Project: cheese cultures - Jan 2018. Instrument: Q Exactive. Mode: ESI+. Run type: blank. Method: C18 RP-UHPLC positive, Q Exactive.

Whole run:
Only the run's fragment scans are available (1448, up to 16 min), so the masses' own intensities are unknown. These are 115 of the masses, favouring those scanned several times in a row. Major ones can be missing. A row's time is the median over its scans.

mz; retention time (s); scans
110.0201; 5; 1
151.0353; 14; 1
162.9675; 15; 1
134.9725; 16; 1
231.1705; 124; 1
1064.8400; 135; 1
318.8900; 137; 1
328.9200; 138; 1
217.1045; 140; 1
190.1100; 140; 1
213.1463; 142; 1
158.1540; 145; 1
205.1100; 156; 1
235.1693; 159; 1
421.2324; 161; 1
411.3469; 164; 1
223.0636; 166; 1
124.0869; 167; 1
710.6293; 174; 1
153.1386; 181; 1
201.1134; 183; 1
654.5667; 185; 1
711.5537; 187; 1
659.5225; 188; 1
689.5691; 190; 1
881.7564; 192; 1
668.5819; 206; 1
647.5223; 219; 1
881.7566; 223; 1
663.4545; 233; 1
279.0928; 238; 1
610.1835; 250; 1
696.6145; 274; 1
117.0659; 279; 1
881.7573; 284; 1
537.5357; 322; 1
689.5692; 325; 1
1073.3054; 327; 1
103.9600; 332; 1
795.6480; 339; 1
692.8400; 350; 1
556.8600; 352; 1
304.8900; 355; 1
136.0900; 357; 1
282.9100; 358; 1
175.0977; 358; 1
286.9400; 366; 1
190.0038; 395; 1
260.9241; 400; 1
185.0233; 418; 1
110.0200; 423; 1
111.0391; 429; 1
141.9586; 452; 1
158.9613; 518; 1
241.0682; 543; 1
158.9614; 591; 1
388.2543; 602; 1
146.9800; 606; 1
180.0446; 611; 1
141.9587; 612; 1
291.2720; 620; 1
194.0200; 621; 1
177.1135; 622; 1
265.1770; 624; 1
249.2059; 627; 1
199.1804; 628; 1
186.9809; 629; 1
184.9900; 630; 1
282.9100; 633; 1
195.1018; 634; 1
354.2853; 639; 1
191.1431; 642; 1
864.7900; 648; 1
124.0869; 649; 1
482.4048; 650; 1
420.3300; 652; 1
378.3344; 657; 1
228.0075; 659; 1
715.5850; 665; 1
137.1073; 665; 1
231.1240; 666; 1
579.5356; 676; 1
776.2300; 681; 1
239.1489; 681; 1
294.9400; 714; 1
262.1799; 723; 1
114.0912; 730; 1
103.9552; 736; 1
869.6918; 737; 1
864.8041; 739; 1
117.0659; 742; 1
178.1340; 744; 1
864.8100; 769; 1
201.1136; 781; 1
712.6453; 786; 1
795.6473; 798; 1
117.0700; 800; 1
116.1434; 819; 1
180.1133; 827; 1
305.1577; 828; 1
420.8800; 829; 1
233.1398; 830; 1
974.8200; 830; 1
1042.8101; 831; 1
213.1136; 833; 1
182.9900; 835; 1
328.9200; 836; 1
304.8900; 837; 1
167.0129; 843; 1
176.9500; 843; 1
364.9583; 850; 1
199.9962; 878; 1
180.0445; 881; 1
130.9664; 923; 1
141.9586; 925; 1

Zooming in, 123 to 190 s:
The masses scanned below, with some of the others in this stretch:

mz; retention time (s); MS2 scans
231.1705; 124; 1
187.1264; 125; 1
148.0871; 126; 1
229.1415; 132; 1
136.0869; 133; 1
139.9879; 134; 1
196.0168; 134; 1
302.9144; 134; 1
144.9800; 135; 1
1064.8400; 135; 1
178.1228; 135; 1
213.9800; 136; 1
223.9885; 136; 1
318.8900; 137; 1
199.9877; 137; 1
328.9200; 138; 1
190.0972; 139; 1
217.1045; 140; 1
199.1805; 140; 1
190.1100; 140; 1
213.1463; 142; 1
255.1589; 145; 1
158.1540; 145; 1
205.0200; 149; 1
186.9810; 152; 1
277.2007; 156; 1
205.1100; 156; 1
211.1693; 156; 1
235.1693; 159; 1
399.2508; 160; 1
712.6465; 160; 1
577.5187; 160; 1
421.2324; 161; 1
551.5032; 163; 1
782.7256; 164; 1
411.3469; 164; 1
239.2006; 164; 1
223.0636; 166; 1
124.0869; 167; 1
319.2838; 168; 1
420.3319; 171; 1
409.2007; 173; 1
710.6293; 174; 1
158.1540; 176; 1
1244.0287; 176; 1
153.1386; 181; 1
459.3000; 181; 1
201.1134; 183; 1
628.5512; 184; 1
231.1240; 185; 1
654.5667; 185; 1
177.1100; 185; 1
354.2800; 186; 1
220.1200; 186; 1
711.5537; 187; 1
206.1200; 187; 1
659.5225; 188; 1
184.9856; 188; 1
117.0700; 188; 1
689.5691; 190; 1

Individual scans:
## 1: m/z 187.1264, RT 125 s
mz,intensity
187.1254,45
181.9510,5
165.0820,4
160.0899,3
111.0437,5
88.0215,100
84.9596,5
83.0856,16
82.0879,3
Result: [M+H]+ of C9H18N2S; a weak lead is 3-cyclohexyl-1,1-dimethylthiourea, CN(C)C(=S)NC1CCCCC1 or something close to it. Confidence 0.52.
Candidates for C9H18N2S [M+H]+, with the chance of each: 0.44 3-cyclohexyl-1,1-dimethylthiourea, CN(C)C(=S)NC1CCCCC1 | 0.56 not listed
Annotated peaks: m/z 83.0856 C6H11+ (loss of C3H8N2S) | m/z 88.0215 C3H6NS+ (loss of C6H13N) | m/z 187.1254 C9H19N2S+ (precursor)

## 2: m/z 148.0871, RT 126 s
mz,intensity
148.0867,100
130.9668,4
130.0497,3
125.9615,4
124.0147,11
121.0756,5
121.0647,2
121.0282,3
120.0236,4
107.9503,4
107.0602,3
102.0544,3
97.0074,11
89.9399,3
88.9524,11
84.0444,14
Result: Ion formula probably C8H10N3+. This scan alone may not settle the call.

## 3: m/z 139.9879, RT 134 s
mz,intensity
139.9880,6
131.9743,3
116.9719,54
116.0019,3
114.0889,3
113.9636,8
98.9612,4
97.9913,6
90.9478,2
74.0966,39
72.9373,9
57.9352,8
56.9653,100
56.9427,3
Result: Likely inorganic or metal-containing ion. Confidence 0.80.

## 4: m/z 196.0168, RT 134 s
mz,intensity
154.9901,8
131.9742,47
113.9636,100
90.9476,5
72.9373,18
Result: Likely inorganic or metal-containing ion. Confidence 0.80.

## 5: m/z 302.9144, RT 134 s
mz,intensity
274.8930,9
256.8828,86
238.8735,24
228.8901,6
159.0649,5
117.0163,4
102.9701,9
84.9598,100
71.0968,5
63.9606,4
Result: Likely inorganic or metal-containing ion. Confidence 0.80.

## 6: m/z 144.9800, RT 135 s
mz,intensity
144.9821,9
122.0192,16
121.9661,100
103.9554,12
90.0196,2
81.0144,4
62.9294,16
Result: Likely inorganic or metal-containing ion. Confidence 0.80.

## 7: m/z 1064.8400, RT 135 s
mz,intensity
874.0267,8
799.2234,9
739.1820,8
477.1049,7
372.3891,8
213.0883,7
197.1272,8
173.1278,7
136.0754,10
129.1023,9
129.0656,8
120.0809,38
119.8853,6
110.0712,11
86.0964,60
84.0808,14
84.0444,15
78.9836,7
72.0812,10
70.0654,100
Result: Fragments with one fitting formula: 129.1023 C6H13N2O+, 129.0656 C5H9N2O2+, 120.0809 C8H10N+, 110.0712 C5H8N3+, 86.0964 C5H12N+, 84.0808 C5H10N+, 84.0444 C4H6NO+, 72.0812 C4H10N+, 70.0654 C4H8N+. Commonly read as 120.0809 (phenylalanine immonium), 86.0964 (leucine or isoleucine immonium), 84.0444 (glutamate or glutamine fragment), though other structures fit.

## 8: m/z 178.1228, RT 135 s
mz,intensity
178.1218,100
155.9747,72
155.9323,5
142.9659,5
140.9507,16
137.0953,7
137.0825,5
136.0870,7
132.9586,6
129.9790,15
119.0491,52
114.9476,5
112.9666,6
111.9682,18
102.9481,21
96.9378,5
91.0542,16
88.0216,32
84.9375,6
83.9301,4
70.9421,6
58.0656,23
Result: The ion is C11H16NO+.

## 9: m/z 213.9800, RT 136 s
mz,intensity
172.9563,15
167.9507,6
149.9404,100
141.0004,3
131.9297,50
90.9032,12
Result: Likely inorganic or metal-containing ion. Confidence 0.80.

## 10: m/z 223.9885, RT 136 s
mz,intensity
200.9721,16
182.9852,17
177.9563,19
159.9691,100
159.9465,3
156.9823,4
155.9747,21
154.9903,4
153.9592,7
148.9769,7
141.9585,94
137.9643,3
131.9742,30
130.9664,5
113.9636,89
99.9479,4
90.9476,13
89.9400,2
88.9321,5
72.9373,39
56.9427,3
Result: Likely inorganic or metal-containing ion. Confidence 0.80.

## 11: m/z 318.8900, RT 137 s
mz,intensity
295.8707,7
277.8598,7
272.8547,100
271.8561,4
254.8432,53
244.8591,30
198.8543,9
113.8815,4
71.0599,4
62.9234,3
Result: Likely inorganic or metal-containing ion. Confidence 0.80.

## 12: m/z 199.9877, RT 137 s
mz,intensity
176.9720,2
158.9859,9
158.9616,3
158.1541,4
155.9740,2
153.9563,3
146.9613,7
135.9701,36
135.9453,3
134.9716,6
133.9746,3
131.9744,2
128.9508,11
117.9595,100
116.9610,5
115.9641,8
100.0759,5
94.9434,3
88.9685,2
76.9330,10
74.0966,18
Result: Likely inorganic or metal-containing ion. Confidence 0.80.

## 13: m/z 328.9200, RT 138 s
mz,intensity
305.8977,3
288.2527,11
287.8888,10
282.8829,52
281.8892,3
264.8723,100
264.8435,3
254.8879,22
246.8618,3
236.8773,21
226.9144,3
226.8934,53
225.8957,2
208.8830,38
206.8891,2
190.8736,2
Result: Likely inorganic or metal-containing ion. Confidence 0.80.

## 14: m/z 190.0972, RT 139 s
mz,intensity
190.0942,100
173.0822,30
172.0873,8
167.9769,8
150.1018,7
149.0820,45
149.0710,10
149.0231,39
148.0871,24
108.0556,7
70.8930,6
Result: Losses from the precursor: H2O to 172.0873, C2H2O to 148.0871. Fragments with one fitting formula: 149.0820 C7H9N4+, 108.0556 C5H6N3+.

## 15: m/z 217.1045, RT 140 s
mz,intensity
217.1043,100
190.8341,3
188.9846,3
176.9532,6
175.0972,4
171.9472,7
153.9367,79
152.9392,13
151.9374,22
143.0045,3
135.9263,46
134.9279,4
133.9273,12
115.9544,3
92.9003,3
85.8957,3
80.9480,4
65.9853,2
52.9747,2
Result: Likely inorganic or metal-containing ion. Confidence 0.80.

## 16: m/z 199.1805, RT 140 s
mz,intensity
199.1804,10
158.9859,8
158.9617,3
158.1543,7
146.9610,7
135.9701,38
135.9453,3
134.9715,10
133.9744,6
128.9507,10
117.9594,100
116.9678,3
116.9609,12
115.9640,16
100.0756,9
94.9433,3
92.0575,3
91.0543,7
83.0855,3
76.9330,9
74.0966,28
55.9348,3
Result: Ion formula probably C11H23N2O+. Some main peaks are unassigned, so the spectrum may be mixed.

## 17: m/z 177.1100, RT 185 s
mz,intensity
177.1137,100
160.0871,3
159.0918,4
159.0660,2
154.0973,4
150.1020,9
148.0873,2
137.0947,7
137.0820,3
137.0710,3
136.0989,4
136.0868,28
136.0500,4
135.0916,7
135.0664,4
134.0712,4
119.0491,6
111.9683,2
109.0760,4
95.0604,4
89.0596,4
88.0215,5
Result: Fragments with one fitting formula: 109.0760 C6H9N2+, 95.0604 C5H7N2+.

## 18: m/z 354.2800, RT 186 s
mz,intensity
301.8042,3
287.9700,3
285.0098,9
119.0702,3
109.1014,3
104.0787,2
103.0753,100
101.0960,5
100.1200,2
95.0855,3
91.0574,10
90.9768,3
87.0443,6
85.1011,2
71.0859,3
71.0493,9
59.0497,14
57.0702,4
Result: Fragments with one fitting formula: 103.0753 C5H11O2+, 101.0960 C6H13O+, 87.0443 C4H7O2+, 71.0493 C4H7O+, 59.0497 C3H7O+.

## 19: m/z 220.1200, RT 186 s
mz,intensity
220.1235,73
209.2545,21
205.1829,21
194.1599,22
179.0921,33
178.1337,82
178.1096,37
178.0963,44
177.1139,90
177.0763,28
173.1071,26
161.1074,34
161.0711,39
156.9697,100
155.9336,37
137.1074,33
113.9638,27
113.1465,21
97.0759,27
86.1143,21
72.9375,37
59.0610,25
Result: Losses from the precursor: C2H2O to 178.1096, HNCO to 177.1139. Fragments with one fitting formula: 173.1071 C11H13N2+, 161.1074 C10H13N2+, 137.1074 C8H13N2+, 97.0759 C5H9N2+, 59.0610 C2H7N2+.

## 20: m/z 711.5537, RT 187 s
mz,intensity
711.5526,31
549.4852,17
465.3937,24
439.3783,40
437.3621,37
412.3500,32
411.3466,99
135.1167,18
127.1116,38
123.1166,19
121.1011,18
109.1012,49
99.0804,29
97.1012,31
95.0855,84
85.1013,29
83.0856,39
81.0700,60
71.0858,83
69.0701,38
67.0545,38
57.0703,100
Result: Ion C43H76NaO6+, likely [M+Na]+ of C43H76O6; structure open. Confidence 0.83.
Annotated peaks: m/z 57.0703 C4H9+ | m/z 67.0545 C5H7+ | m/z 69.0701 C5H9+ | m/z 71.0858 C5H11+ | m/z 81.0700 C6H9+ | m/z 83.0856 C6H11+ | m/z 85.1013 C6H13+ | m/z 95.0855 C7H11+ | m/z 97.1012 C7H13+ | m/z 99.0804 C6H11O+ | m/z 109.1012 C8H13+ | m/z 121.1011 C9H13+ | m/z 123.1166 C9H15+ | m/z 127.1116 C8H15O+ | m/z 135.1167 C10H15+ | m/z 411.3466 C25H47O4+ | m/z 439.3783 C27H51O4+ | m/z 711.5526 C43H76NaO6+ (precursor)

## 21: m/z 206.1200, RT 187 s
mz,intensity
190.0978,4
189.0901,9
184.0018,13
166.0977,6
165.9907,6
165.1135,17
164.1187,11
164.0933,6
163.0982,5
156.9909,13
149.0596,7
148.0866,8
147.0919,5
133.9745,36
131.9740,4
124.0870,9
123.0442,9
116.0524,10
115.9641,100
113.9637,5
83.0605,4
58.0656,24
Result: Fragments with one fitting formula: 58.0656 C3H8N+.

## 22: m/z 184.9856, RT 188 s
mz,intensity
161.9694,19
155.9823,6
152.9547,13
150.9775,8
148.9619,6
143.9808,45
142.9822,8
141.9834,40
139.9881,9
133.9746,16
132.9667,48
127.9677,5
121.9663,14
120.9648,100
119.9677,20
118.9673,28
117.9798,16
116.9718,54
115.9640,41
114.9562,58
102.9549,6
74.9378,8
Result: Likely inorganic or metal-containing ion. Confidence 0.80.

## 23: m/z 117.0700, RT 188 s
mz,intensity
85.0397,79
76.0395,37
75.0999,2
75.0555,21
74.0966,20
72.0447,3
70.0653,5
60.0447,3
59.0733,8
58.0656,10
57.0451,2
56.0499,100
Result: Unknown.

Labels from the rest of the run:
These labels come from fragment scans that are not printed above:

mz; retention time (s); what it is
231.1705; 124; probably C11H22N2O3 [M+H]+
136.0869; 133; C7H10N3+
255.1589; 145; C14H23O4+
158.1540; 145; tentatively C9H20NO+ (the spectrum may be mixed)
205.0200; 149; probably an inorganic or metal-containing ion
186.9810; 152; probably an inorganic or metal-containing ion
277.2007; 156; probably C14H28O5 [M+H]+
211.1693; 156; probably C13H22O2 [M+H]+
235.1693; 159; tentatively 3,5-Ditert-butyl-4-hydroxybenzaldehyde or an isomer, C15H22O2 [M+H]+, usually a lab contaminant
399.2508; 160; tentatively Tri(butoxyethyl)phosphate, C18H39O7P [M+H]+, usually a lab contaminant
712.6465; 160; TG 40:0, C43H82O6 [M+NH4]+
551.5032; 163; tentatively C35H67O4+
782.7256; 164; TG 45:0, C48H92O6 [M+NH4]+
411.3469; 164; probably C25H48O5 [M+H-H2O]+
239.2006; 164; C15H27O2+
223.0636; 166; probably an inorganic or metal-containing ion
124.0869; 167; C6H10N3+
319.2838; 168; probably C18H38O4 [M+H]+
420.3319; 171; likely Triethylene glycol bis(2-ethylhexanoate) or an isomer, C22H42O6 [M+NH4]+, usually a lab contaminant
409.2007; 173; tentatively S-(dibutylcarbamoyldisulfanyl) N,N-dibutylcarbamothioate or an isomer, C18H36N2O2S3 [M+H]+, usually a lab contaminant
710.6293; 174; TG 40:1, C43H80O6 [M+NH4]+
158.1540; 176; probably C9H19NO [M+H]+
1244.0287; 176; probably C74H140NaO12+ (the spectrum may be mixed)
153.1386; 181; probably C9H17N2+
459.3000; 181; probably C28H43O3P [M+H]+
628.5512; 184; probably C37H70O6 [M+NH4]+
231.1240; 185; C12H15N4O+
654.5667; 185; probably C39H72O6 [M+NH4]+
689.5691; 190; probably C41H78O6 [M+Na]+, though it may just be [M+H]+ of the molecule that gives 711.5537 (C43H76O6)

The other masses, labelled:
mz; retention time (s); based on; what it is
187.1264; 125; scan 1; tentatively 3-cyclohexyl-1,1-dimethylthiourea or an isomer, C9H18N2S [M+H]+
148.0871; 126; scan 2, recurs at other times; tentatively C8H10N3+ (perhaps background, or a peak's tail)
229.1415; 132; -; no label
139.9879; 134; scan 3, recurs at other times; probably an inorganic or metal-containing ion (perhaps background, or a peak's tail)
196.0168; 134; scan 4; probably an inorganic or metal-containing ion
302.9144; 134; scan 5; probably an inorganic or metal-containing ion
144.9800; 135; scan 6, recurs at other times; probably an inorganic or metal-containing ion (perhaps background, or a peak's tail)
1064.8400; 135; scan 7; no label
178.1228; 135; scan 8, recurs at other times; probably C11H16NO+ (perhaps background, or a peak's tail)
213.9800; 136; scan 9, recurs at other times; probably an inorganic or metal-containing ion (perhaps background, or a peak's tail)
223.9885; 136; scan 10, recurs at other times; probably an inorganic or metal-containing ion (perhaps background, or a peak's tail)
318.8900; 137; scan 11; probably an inorganic or metal-containing ion
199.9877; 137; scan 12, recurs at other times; probably an inorganic or metal-containing ion (perhaps background, or a peak's tail)
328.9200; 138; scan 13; probably an inorganic or metal-containing ion
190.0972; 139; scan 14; no label
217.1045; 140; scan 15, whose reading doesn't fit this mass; no label
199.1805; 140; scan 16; tentatively C11H23N2O+ (the spectrum may be mixed)
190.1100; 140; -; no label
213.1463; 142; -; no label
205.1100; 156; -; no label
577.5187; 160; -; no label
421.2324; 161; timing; probably [M+Na]+ of the molecule that gives 399.2508 (tentatively Tri(butoxyethyl)phosphate), usually a lab contaminant
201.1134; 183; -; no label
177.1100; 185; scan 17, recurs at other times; no label (perhaps background, or a peak's tail)
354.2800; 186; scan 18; no label
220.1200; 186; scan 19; no label
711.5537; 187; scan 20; probably C43H76O6 [M+Na]+
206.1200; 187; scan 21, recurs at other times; no label (perhaps background, or a peak's tail)
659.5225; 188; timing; probably [M+Na]+ of the molecule that gives 654.5667 (C39H72O6)
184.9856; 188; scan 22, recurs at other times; probably an inorganic or metal-containing ion (perhaps background, or a peak's tail)
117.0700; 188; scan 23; no label

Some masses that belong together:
- At 160 s, 2 masses probably come from one molecule, tentatively Tri(butoxyethyl)phosphate (C18H39O7P), usually a lab contaminant: 399.2508 [M+H]+ and 421.2324 [M+Na]+.
- At 185 s, 2 masses probably come from one molecule, C39H72O6: 654.5667 [M+NH4]+ and 659.5225 [M+Na]+.